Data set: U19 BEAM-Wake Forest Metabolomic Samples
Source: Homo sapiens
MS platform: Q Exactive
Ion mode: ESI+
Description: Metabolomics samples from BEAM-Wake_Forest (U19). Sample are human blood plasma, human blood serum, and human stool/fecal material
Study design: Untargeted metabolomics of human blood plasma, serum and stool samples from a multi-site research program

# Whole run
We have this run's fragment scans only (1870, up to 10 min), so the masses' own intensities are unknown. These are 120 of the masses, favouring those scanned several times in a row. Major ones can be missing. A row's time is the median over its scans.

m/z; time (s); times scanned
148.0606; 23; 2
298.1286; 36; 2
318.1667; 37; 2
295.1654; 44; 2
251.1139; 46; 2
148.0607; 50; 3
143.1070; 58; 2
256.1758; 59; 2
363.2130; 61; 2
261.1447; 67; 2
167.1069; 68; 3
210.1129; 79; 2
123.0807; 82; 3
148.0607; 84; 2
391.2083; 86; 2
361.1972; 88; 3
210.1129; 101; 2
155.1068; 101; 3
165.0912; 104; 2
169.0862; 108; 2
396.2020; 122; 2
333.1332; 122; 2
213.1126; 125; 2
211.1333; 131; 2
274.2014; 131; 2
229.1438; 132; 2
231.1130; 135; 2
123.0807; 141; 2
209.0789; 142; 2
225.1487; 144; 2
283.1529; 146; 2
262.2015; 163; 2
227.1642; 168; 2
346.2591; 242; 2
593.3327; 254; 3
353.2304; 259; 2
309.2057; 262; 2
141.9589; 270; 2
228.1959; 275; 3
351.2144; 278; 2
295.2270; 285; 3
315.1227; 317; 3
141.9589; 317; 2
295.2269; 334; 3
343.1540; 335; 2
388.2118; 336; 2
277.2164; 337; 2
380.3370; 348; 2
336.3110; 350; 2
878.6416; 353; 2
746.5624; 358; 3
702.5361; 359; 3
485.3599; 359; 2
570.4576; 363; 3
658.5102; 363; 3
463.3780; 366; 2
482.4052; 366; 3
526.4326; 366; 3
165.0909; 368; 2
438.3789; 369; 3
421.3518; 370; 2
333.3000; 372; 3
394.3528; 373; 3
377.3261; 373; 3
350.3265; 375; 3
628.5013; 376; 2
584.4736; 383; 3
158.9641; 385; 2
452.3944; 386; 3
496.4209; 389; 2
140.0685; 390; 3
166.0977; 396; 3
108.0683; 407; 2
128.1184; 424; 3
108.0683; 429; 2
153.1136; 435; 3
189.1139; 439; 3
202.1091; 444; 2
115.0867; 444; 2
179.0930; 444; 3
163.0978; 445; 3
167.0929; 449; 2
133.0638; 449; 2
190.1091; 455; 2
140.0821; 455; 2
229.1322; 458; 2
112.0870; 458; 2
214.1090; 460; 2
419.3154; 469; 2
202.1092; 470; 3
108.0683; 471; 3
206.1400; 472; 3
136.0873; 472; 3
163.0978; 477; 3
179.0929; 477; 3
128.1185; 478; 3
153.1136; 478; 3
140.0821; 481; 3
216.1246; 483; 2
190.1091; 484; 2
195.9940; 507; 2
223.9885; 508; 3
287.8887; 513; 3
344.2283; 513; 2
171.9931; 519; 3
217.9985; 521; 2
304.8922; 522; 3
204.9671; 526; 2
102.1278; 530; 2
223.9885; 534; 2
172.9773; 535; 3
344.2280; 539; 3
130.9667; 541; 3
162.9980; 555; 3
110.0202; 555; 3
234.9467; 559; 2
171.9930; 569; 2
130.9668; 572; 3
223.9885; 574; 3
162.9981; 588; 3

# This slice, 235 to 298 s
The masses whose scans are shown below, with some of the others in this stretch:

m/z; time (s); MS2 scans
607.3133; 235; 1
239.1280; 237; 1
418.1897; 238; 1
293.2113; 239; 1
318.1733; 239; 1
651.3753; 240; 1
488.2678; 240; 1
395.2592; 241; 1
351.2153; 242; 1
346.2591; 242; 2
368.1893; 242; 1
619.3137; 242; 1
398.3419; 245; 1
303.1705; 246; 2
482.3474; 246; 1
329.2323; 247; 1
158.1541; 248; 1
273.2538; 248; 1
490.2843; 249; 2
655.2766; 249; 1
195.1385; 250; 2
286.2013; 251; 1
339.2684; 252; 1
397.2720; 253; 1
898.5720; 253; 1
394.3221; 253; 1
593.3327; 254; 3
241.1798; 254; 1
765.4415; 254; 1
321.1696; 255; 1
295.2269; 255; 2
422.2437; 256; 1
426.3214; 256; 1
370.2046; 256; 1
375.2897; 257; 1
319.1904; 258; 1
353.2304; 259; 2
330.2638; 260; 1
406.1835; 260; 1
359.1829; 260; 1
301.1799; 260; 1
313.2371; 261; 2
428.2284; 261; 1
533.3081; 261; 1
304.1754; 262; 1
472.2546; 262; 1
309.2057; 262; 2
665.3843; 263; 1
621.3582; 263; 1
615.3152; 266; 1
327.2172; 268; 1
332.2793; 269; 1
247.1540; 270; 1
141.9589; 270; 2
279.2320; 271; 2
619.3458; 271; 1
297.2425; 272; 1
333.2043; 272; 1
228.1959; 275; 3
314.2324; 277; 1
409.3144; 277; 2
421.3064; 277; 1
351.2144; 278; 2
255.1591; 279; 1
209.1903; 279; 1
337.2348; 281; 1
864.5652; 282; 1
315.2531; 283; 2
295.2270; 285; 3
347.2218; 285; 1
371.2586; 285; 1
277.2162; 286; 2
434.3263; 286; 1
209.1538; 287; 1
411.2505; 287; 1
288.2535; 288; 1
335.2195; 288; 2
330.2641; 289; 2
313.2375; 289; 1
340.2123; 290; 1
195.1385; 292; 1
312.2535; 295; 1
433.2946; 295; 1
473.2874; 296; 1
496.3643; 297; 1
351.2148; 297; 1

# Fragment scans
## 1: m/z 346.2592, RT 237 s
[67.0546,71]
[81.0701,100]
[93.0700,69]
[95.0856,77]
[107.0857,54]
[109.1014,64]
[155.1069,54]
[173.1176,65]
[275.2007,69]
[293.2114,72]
Ion C18H36NO5+, likely [M+NH4]+ of C18H32O5; structure open. Estimated probability 0.96.
Assigned peaks: m/z 67.0546 C5H7+; m/z 81.0701 C6H9+; m/z 93.0700 C7H9+; m/z 95.0856 C7H11+; m/z 107.0857 C8H11+; m/z 109.1014 C8H13+; m/z 155.1069 C9H15O2+; m/z 173.1176 C9H17O3+; m/z 275.2007 C18H27O2+; m/z 293.2114 C18H29O3+

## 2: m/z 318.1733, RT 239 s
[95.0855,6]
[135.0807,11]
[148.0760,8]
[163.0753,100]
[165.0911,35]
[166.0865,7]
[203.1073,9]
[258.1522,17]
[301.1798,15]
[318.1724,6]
Best ion formula, uncertain: C15H28NO4S+. Estimated probability 0.66.
Assigned peaks: m/z 95.0855 C7H11+; m/z 135.0807 C9H11O+; m/z 148.0760 C9H10NO+; m/z 163.0753 C10H11O2+; m/z 165.0911 C10H13O2+; m/z 166.0865 C9H12NO2+; m/z 203.1073 C13H15O2+; m/z 258.1522 C13H24NO2S+; m/z 318.1724 C15H28NO4S+ (precursor)

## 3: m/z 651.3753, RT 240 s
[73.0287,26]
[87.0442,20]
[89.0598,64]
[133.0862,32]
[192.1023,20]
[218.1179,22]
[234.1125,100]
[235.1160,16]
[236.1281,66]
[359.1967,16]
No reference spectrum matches. Formula: undetermined. Fragments with one fitting formula: 133.0862 C6H13O3+, 89.0598 C4H9O2+, 87.0442 C4H7O2+, 73.0287 C3H5O2+. Often a marker: 133.0862 (polyethylene glycol unit), 89.0598 (polyethylene glycol unit); isomers are possible.

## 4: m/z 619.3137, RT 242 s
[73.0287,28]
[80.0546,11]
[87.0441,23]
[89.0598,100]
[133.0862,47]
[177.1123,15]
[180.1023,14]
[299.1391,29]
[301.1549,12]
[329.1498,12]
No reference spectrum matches. Formula: undetermined. Fragments with one fitting formula: 133.0862 C6H13O3+, 89.0598 C4H9O2+, 87.0441 C4H7O2+, 73.0287 C3H5O2+. Often a marker: 133.0862 (polyethylene glycol unit), 89.0598 (polyethylene glycol unit); isomers are possible.

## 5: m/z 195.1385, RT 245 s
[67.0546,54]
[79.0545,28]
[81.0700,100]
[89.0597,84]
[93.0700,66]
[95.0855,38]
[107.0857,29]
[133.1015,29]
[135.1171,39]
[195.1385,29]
The ion is C12H19O2+. Estimated probability 1.00.
Assigned peaks: m/z 67.0546 C5H7+; m/z 79.0545 C6H7+; m/z 81.0700 C6H9+; m/z 93.0700 C7H9+; m/z 95.0855 C7H11+; m/z 107.0857 C8H11+; m/z 133.1015 C10H13+; m/z 135.1171 C10H15+; m/z 195.1385 C12H19O2+ (precursor)

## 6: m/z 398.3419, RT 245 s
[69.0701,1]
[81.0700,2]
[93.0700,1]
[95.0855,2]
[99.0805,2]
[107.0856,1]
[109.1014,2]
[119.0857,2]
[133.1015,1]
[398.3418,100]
Best ion formula, uncertain: C27H44NO+. Estimated probability 0.68.
Structure candidates for C27H43NO [M+H]+, most likely first: Solanidine, CC1CCC2C(C)C3C(CC4C5CC=C6CC(O)CCC6(C)C5CCC43C)N2C1 0.26; CC1=C2CC3C(CC=C4CC(O)CCC43C)C2CCC1C(C)C1CCC(C)CN1 0.04; something else 0.70
Assigned peaks: m/z 69.0701 C5H9+; m/z 81.0700 C6H9+; m/z 93.0700 C7H9+; m/z 95.0855 C7H11+; m/z 99.0805 C6H11O+; m/z 107.0856 C8H11+; m/z 109.1014 C8H13+; m/z 119.0857 C9H11+; m/z 133.1015 C10H13+; m/z 398.3418 C27H44NO+ (precursor)

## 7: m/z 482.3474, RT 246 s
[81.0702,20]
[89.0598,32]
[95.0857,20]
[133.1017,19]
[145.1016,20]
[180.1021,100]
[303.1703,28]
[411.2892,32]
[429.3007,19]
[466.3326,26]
Best ion formula, uncertain: C27H48NO6+. Estimated probability 0.87. Likely class: Steroids and steroid derivatives. This scan alone may not settle the call.
Assigned peaks: m/z 81.0702 C6H9+; m/z 95.0857 C7H11+; m/z 133.1017 C10H13+; m/z 145.1016 C11H13+; m/z 180.1021 C10H14NO2+; m/z 411.2892 C27H39O3+; m/z 429.3007 C27H41O4+

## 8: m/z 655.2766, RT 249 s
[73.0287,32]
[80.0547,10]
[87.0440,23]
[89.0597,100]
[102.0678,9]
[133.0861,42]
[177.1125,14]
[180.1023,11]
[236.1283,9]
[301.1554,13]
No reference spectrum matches. Ranked ion formulas (unconfirmed): C36H39N4O8+, score 0.24. Fragments with one fitting formula: 133.0861 C6H13O3+, 89.0597 C4H9O2+, 87.0440 C4H7O2+, 73.0287 C3H5O2+. Often a marker: 133.0861 (polyethylene glycol unit), 89.0597 (polyethylene glycol unit); isomers are possible.

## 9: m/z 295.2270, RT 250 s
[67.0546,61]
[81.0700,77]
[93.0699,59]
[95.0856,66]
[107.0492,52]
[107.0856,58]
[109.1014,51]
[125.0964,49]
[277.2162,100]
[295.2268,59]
The ion is C18H31O3+. Estimated probability 1.00.
Assigned peaks: m/z 67.0546 C5H7+; m/z 81.0700 C6H9+; m/z 93.0699 C7H9+; m/z 95.0856 C7H11+; m/z 107.0492 C7H7O+; m/z 107.0856 C8H11+; m/z 109.1014 C8H13+; m/z 125.0964 C8H13O+; m/z 277.2162 C18H29O2+; m/z 295.2268 C18H31O3+ (precursor)

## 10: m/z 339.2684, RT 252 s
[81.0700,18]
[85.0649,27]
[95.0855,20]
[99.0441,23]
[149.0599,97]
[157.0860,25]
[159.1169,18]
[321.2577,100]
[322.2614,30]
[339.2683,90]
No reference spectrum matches. Formula: undetermined. Losses from the precursor: H2O to 321.2577. Fragments with one fitting formula: 159.1169 C12H15+, 99.0441 C5H7O2+, 95.0855 C7H11+, 85.0649 C5H9O+, 81.0700 C6H9+.

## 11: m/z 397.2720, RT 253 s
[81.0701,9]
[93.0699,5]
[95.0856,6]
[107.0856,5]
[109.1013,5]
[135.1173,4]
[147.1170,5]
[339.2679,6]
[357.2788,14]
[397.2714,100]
Best ion formula, uncertain: C24H38NaO3+. Another ion of the same compound would help confirm this. Estimated probability 0.86.
Assigned peaks: m/z 81.0701 C6H9+; m/z 93.0699 C7H9+; m/z 95.0856 C7H11+; m/z 107.0856 C8H11+; m/z 109.1013 C8H13+; m/z 135.1173 C10H15+; m/z 147.1170 C11H15+; m/z 339.2679 C24H35O+; m/z 357.2788 C24H37O2+; m/z 397.2714 C24H38NaO3+ (precursor)

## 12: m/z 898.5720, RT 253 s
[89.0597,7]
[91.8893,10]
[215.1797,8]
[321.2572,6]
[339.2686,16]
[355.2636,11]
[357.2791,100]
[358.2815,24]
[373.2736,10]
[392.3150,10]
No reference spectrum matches. Formula: undetermined. Fragments with one fitting formula: 89.0597 C4H9O2+.

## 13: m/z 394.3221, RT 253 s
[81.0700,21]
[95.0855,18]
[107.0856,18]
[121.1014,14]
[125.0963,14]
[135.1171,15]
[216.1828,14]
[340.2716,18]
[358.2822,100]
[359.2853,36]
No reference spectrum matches. Formula: undetermined. Fragments with one fitting formula: 135.1171 C10H15+, 125.0963 C8H13O+, 121.1014 C9H13+, 107.0856 C8H11+, 95.0855 C7H11+, 81.0700 C6H9+.

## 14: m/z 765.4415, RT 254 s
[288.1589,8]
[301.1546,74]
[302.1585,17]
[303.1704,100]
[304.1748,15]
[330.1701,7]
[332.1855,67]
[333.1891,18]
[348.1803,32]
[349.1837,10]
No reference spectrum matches. Formula: undetermined.

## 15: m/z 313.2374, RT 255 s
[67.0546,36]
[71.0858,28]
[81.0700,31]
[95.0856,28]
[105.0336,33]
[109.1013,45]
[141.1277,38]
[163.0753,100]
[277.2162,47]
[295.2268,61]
Ion C18H33O4+, likely [M+H]+ of C18H32O4; structure open. Estimated probability 0.78.
Assigned peaks: m/z 67.0546 C5H7+; m/z 71.0858 C5H11+; m/z 81.0700 C6H9+; m/z 95.0856 C7H11+; m/z 105.0336 C7H5O+; m/z 109.1013 C8H13+; m/z 141.1277 C9H17O+; m/z 163.0753 C10H11O2+; m/z 277.2162 C18H29O2+; m/z 295.2268 C18H31O3+

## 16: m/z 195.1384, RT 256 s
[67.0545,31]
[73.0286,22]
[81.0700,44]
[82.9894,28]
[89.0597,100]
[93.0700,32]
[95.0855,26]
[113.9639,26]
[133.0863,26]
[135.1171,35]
The ion is C12H19O2+. Estimated probability 1.00.
Assigned peaks: m/z 67.0545 C5H7+; m/z 73.0286 C3H5O2+; m/z 81.0700 C6H9+; m/z 93.0700 C7H9+; m/z 95.0855 C7H11+; m/z 135.1171 C10H15+

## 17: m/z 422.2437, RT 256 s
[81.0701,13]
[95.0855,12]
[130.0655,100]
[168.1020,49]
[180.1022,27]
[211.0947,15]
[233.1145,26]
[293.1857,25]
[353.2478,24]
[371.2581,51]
Best ion formula, uncertain: C25H32N3O3+. Estimated probability 0.56.
Assigned peaks: m/z 81.0701 C6H9+; m/z 95.0855 C7H11+; m/z 130.0655 C9H8N+; m/z 168.1020 C9H14NO2+; m/z 180.1022 C10H14NO2+; m/z 211.0947 C9H13N3O3+•; m/z 293.1857 C16H25N2O3+; m/z 353.2478 C22H31N3O+•

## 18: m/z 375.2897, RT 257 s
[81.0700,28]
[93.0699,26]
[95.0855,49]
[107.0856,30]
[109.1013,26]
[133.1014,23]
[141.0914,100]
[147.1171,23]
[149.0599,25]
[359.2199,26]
The ion is C24H39O3+. Estimated probability 1.00.
Assigned peaks: m/z 81.0700 C6H9+; m/z 93.0699 C7H9+; m/z 95.0855 C7H11+; m/z 107.0856 C8H11+; m/z 109.1013 C8H13+; m/z 133.1014 C10H13+; m/z 141.0914 C8H13O2+; m/z 147.1171 C11H15+; m/z 149.0599 C9H9O2+

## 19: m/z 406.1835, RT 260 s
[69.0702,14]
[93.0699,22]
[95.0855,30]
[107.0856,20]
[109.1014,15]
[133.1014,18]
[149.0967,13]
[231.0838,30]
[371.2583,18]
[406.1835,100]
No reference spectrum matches. Ranked ion formulas (unconfirmed): C19H29NNaO7+, score 0.27; C17H32N3O4S2+, score 0.22. Fragments with one fitting formula: 149.0967 C10H13O+, 133.1014 C10H13+, 109.1014 C8H13+, 107.0856 C8H11+, 95.0855 C7H11+, 93.0699 C7H9+, 69.0702 C5H9+.

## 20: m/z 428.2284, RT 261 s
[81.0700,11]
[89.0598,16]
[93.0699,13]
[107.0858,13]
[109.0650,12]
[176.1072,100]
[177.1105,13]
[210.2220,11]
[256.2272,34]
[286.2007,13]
Best ion formula, uncertain: C21H34NO8+. Estimated probability 0.57.
Assigned peaks: m/z 81.0700 C6H9+; m/z 89.0598 C4H9O2+; m/z 93.0699 C7H9+; m/z 107.0858 C8H11+; m/z 109.0650 C7H9O+; m/z 176.1072 C11H14NO+; m/z 210.2220 C14H28N+; m/z 256.2272 C15H30NO2+

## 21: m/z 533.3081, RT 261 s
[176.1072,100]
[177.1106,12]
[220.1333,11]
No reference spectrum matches. Formula: undetermined.

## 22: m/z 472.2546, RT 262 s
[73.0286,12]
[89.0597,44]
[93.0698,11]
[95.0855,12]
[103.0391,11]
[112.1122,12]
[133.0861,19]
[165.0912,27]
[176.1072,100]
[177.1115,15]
Best ion formula, uncertain: C23H38NO9+. Estimated probability 0.57.
Assigned peaks: m/z 73.0286 C3H5O2+; m/z 89.0597 C4H9O2+; m/z 93.0698 C7H9+; m/z 95.0855 C7H11+; m/z 103.0391 C4H7O3+; m/z 112.1122 C7H14N+; m/z 133.0861 C6H13O3+; m/z 165.0912 C10H13O2+; m/z 176.1072 C11H14NO+

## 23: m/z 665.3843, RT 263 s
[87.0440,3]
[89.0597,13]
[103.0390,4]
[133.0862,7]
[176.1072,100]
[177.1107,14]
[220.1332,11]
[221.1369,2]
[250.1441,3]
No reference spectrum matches. Formula: undetermined. Fragments with one fitting formula: 133.0862 C6H13O3+, 89.0597 C4H9O2+.

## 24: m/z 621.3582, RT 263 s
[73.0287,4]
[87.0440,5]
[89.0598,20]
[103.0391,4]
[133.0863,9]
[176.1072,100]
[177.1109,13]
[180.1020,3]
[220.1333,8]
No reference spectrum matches. Formula: undetermined. Fragments with one fitting formula: 133.0863 C6H13O3+, 89.0598 C4H9O2+. Often a marker: 89.0598 (polyethylene glycol unit); isomers are possible.

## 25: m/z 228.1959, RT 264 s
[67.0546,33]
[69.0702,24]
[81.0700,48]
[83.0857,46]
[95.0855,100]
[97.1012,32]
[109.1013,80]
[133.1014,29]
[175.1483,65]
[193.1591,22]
The ion is C13H26NO2+. Estimated probability 1.00. Likely class: Fatty Acyls.
Assigned peaks: m/z 67.0546 C5H7+; m/z 69.0702 C5H9+; m/z 81.0700 C6H9+; m/z 83.0857 C6H11+; m/z 95.0855 C7H11+; m/z 97.1012 C7H13+; m/z 109.1013 C8H13+; m/z 133.1014 C10H13+; m/z 175.1483 C13H19+; m/z 193.1591 C13H21O+

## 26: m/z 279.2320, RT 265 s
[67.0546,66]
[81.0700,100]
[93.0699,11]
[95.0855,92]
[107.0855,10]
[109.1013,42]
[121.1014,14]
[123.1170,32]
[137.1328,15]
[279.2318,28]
The ion is C18H31O2+. Estimated probability 1.00. Likely class: Fatty Acyls.
Assigned peaks: m/z 67.0546 C5H7+; m/z 81.0700 C6H9+; m/z 93.0699 C7H9+; m/z 95.0855 C7H11+; m/z 107.0855 C8H11+; m/z 109.1013 C8H13+; m/z 121.1014 C9H13+; m/z 123.1170 C9H15+; m/z 137.1328 C10H17+; m/z 279.2318 C18H31O2+ (precursor)

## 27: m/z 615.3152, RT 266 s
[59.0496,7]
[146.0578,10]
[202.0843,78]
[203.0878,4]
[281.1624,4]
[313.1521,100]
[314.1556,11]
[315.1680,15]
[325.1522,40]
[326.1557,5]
[M+Na]+ of C33H44N4O6; best candidate, uncertain: Urobilinogen, CCC1=C(C)C(Cc2[nH]c(Cc3[nH]c(CC4NC(=O)C(C)=C4CC)c(C)c3CCC(=O)O)c(CCC(=O)O)c2C)NC1=O. Estimated probability 0.56. Likely class: Tetrapyrroles and derivatives.
Structure candidates for C33H44N4O6 [M+Na]+, most likely first: Urobilinogen, CCC1=C(C)C(Cc2[nH]c(Cc3[nH]c(CC4NC(=O)C(C)=C4CC)c(C)c3CCC(=O)O)c(CCC(=O)O)c2C)NC1=O 0.56; CCC1=C(C)C(Cc2[nH]c(Cc3[nH]c(CC4NC(=O)C(CC)=C4C)c(C)c3CCC(=O)O)c(CCC(=O)O)c2C)NC1=O 0.16; something else 0.28
Assigned peaks: m/z 59.0496 C3H7O+; m/z 146.0578 C7H9NNaO+; m/z 202.0843 C10H13NNaO2+; m/z 315.1680 C16H24N2NaO3+

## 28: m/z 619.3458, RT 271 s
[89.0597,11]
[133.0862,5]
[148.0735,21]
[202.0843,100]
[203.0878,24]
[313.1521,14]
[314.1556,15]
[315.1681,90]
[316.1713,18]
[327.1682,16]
[M+Na]+ of C33H48N4O6; best candidate, uncertain: Stercobilinogen, CCC1C(=O)NC(Cc2[nH]c(Cc3[nH]c(CC4NC(=O)C(C)C4CC)c(C)c3CCC(=O)O)c(CCC(=O)O)c2C)C1C. This scan alone may not settle the call. Estimated probability 0.68.
Structure candidates for C33H48N4O6 [M+Na]+, most likely first: Stercobilinogen, CCC1C(=O)NC(Cc2[nH]c(Cc3[nH]c(CC4NC(=O)C(C)C4CC)c(C)c3CCC(=O)O)c(CCC(=O)O)c2C)C1C 0.68; something else 0.32
Assigned peaks: m/z 148.0735 C7H11NNaO+; m/z 202.0843 C10H13NNaO2+; m/z 315.1681 C16H24N2NaO3+; m/z 327.1682 C17H24N2NaO3+

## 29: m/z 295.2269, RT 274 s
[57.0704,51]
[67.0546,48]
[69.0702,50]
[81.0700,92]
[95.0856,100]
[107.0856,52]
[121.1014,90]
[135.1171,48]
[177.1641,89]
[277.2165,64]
Ion C18H31O3+, likely [M+H]+ of C18H30O3; structure open. Estimated probability 0.80.
Assigned peaks: m/z 57.0704 C4H9+; m/z 67.0546 C5H7+; m/z 69.0702 C5H9+; m/z 81.0700 C6H9+; m/z 95.0856 C7H11+; m/z 107.0856 C8H11+; m/z 121.1014 C9H13+; m/z 135.1171 C10H15+; m/z 177.1641 C13H21+; m/z 277.2165 C18H29O2+

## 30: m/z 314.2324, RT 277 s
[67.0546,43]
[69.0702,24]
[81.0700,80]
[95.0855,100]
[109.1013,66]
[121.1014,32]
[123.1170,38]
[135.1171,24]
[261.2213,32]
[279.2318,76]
Best ion formula, uncertain: C17H32NO4+. Estimated probability 0.60.
Assigned peaks: m/z 67.0546 C5H7+; m/z 69.0702 C5H9+; m/z 81.0700 C6H9+; m/z 95.0855 C7H11+; m/z 109.1013 C8H13+; m/z 121.1014 C9H13+; m/z 123.1170 C9H15+; m/z 135.1171 C10H15+

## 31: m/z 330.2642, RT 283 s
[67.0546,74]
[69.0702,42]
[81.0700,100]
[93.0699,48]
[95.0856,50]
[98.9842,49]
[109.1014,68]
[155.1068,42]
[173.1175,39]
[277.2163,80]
Ion C18H36NO4+, likely [M+NH4]+ of C18H32O4; structure open. Estimated probability 0.97.
Assigned peaks: m/z 67.0546 C5H7+; m/z 69.0702 C5H9+; m/z 81.0700 C6H9+; m/z 93.0699 C7H9+; m/z 95.0856 C7H11+; m/z 109.1014 C8H13+; m/z 155.1068 C9H15O2+; m/z 173.1175 C9H17O3+; m/z 277.2163 C18H29O2+

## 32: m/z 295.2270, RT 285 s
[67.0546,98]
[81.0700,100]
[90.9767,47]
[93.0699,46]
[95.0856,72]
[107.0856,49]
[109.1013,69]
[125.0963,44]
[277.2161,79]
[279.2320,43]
Comes out with scan 31, and together they fit one molecule, C18H32O4, as [M+NH4]+ there and [M+H-H2O]+ here. That would make the ion C18H31O3+.
Assigned peaks: m/z 67.0546 C5H7+; m/z 81.0700 C6H9+; m/z 93.0699 C7H9+; m/z 95.0856 C7H11+; m/z 107.0856 C8H11+; m/z 109.1013 C8H13+; m/z 125.0963 C8H13O+; m/z 277.2161 C18H29O2+

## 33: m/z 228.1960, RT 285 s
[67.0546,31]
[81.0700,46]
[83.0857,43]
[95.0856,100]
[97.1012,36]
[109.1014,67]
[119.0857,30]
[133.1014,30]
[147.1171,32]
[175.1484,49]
The ion is C13H26NO2+. Estimated probability 1.00. Likely class: Fatty Acyls.
Assigned peaks: m/z 67.0546 C5H7+; m/z 81.0700 C6H9+; m/z 83.0857 C6H11+; m/z 95.0856 C7H11+; m/z 97.1012 C7H13+; m/z 109.1014 C8H13+; m/z 119.0857 C9H11+; m/z 133.1014 C10H13+; m/z 147.1171 C11H15+; m/z 175.1484 C13H19+

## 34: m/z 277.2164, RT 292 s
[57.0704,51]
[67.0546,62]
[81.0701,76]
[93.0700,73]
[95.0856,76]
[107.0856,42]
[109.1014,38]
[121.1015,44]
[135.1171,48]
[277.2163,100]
This mass peaks at the same time as that of scan 29, and the two masses fit one molecule, C18H30O3, as [M+H]+ there and [M+H-H2O]+ here. So this ion is probably C18H29O2+.
Assigned peaks: m/z 57.0704 C4H9+; m/z 67.0546 C5H7+; m/z 81.0701 C6H9+; m/z 93.0700 C7H9+; m/z 95.0856 C7H11+; m/z 107.0856 C8H11+; m/z 109.1014 C8H13+; m/z 121.1015 C9H13+; m/z 135.1171 C10H15+; m/z 277.2163 C18H29O2+ (precursor)

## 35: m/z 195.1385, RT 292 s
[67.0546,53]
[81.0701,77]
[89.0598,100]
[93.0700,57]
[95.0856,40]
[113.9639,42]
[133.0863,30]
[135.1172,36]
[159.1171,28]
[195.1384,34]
The ion is C12H19O2+. Estimated probability 1.00.
Assigned peaks: m/z 67.0546 C5H7+; m/z 81.0701 C6H9+; m/z 93.0700 C7H9+; m/z 95.0856 C7H11+; m/z 135.1172 C10H15+; m/z 159.1171 C12H15+; m/z 195.1384 C12H19O2+ (precursor)

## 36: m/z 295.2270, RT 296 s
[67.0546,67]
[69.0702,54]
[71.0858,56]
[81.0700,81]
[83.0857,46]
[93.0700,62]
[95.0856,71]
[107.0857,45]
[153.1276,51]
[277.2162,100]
This mass peaks at the same time as that of scan 31, and the two masses fit one molecule, C18H32O4, as [M+NH4]+ there and [M+H-H2O]+ here. The ion is then C18H31O3+.
Assigned peaks: m/z 67.0546 C5H7+; m/z 69.0702 C5H9+; m/z 71.0858 C5H11+; m/z 81.0700 C6H9+; m/z 83.0857 C6H11+; m/z 93.0700 C7H9+; m/z 95.0856 C7H11+; m/z 107.0857 C8H11+; m/z 153.1276 C10H17O+; m/z 277.2162 C18H29O2+

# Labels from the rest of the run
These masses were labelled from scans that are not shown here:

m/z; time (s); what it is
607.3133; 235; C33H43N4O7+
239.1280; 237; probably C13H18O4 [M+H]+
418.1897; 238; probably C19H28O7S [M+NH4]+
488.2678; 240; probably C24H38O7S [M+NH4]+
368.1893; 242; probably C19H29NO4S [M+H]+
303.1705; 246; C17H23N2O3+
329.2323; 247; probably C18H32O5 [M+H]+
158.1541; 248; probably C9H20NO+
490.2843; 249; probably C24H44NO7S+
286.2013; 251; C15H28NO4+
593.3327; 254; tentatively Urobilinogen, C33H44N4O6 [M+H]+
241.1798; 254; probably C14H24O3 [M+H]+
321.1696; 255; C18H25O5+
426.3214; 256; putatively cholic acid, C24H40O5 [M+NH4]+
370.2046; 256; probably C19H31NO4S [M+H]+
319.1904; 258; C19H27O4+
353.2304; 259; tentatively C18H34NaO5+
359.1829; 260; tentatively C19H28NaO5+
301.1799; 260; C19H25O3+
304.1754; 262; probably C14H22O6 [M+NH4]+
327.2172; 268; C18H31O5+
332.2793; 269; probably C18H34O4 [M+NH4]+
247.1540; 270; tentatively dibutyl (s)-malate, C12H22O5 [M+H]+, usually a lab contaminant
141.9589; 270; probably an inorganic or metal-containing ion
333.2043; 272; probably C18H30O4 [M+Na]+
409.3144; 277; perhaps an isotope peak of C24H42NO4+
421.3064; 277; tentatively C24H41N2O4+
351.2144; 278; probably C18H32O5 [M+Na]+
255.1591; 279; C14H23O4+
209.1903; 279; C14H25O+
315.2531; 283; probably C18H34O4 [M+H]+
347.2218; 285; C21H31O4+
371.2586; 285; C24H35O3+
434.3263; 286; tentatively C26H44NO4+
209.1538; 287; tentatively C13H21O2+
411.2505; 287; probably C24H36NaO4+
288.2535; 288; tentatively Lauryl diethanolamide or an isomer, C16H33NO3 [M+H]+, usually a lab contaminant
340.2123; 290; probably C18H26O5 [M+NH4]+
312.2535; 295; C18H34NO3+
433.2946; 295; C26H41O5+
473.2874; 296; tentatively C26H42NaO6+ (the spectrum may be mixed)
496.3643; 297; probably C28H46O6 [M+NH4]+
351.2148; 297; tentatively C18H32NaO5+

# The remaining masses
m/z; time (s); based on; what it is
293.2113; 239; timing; probably [M+H-2H2O]+ of the molecule that gives 346.2591 (C18H32O5)
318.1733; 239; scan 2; tentatively C15H28NO4S+
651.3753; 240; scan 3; unassigned
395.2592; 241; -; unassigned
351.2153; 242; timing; probably [M+Na]+ of the molecule that gives 346.2591 (C18H32O5)
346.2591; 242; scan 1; probably C18H32O5 [M+NH4]+
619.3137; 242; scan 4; unassigned
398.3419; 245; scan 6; tentatively C27H44NO+
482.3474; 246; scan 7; tentatively C27H48NO6+
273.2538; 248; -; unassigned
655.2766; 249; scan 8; unassigned
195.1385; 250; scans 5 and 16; C12H19O2+
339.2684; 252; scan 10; unassigned
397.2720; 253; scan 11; tentatively C24H38NaO3+
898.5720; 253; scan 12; unassigned
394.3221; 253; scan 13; unassigned
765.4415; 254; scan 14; unassigned
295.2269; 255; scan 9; C18H31O3+
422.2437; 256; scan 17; tentatively C25H32N3O3+
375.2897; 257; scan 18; C24H39O3+
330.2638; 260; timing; probably [M+NH4]+ of the molecule that gives 313.2371 (C18H32O4)
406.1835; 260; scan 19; unassigned
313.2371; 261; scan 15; probably C18H32O4 [M+H]+
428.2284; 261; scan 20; tentatively C21H34NO8+
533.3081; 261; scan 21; unassigned
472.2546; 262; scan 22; tentatively C23H38NO9+
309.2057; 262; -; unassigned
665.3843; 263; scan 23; unassigned
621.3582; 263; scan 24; unassigned
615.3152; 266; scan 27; tentatively Urobilinogen, C33H44N4O6 [M+Na]+
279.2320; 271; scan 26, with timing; probably [M+H-2H2O]+ of the molecule that gives 332.2793 (C18H34O4)
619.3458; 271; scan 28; tentatively Stercobilinogen, C33H48N4O6 [M+Na]+
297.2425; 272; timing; probably [M+H-H2O]+ of the molecule that gives 332.2793 (C18H34O4)
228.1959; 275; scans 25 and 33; C13H26NO2+
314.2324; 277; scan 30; tentatively C17H32NO4+
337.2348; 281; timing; probably [M+Na]+ of the molecule that gives 315.2531 (C18H34O4)
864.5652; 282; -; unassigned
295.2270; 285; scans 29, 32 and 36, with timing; probably [M+H-H2O]+ of the molecule that gives 330.2641 (C18H32O4)
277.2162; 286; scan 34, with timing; probably [M+H-2H2O]+ of the molecule that gives 330.2641 (C18H32O4)
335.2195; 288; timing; probably [M+Na]+ of the molecule that gives 330.2641 (C18H32O4)
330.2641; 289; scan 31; probably C18H32O4 [M+NH4]+
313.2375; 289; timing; probably [M+H]+ of the molecule that gives 330.2641 (C18H32O4)
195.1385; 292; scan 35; C12H19O2+

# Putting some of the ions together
- At 242 s, 3 masses probably come from one molecule, C18H32O5: 346.2591 [M+NH4]+, 351.2153 [M+Na]+ and 293.2113 [M+H-2H2O]+.
- At 261 s, 2 masses probably come from one molecule, C18H32O4: 313.2371 [M+H]+ and 330.2638 [M+NH4]+.
- At 269 s, 3 masses probably come from one molecule, C18H34O4: 332.2793 [M+NH4]+, 297.2425 [M+H-H2O]+ and 279.2320 [M+H-2H2O]+.
- At 283 s, 2 masses probably come from one molecule, C18H34O4: 315.2531 [M+H]+ and 337.2348 [M+Na]+.
- At 289 s, 5 masses probably come from one molecule, C18H32O4: 330.2641 [M+NH4]+, 313.2375 [M+H]+, 335.2195 [M+Na]+, 295.2270 [M+H-H2O]+ and 277.2162 [M+H-2H2O]+.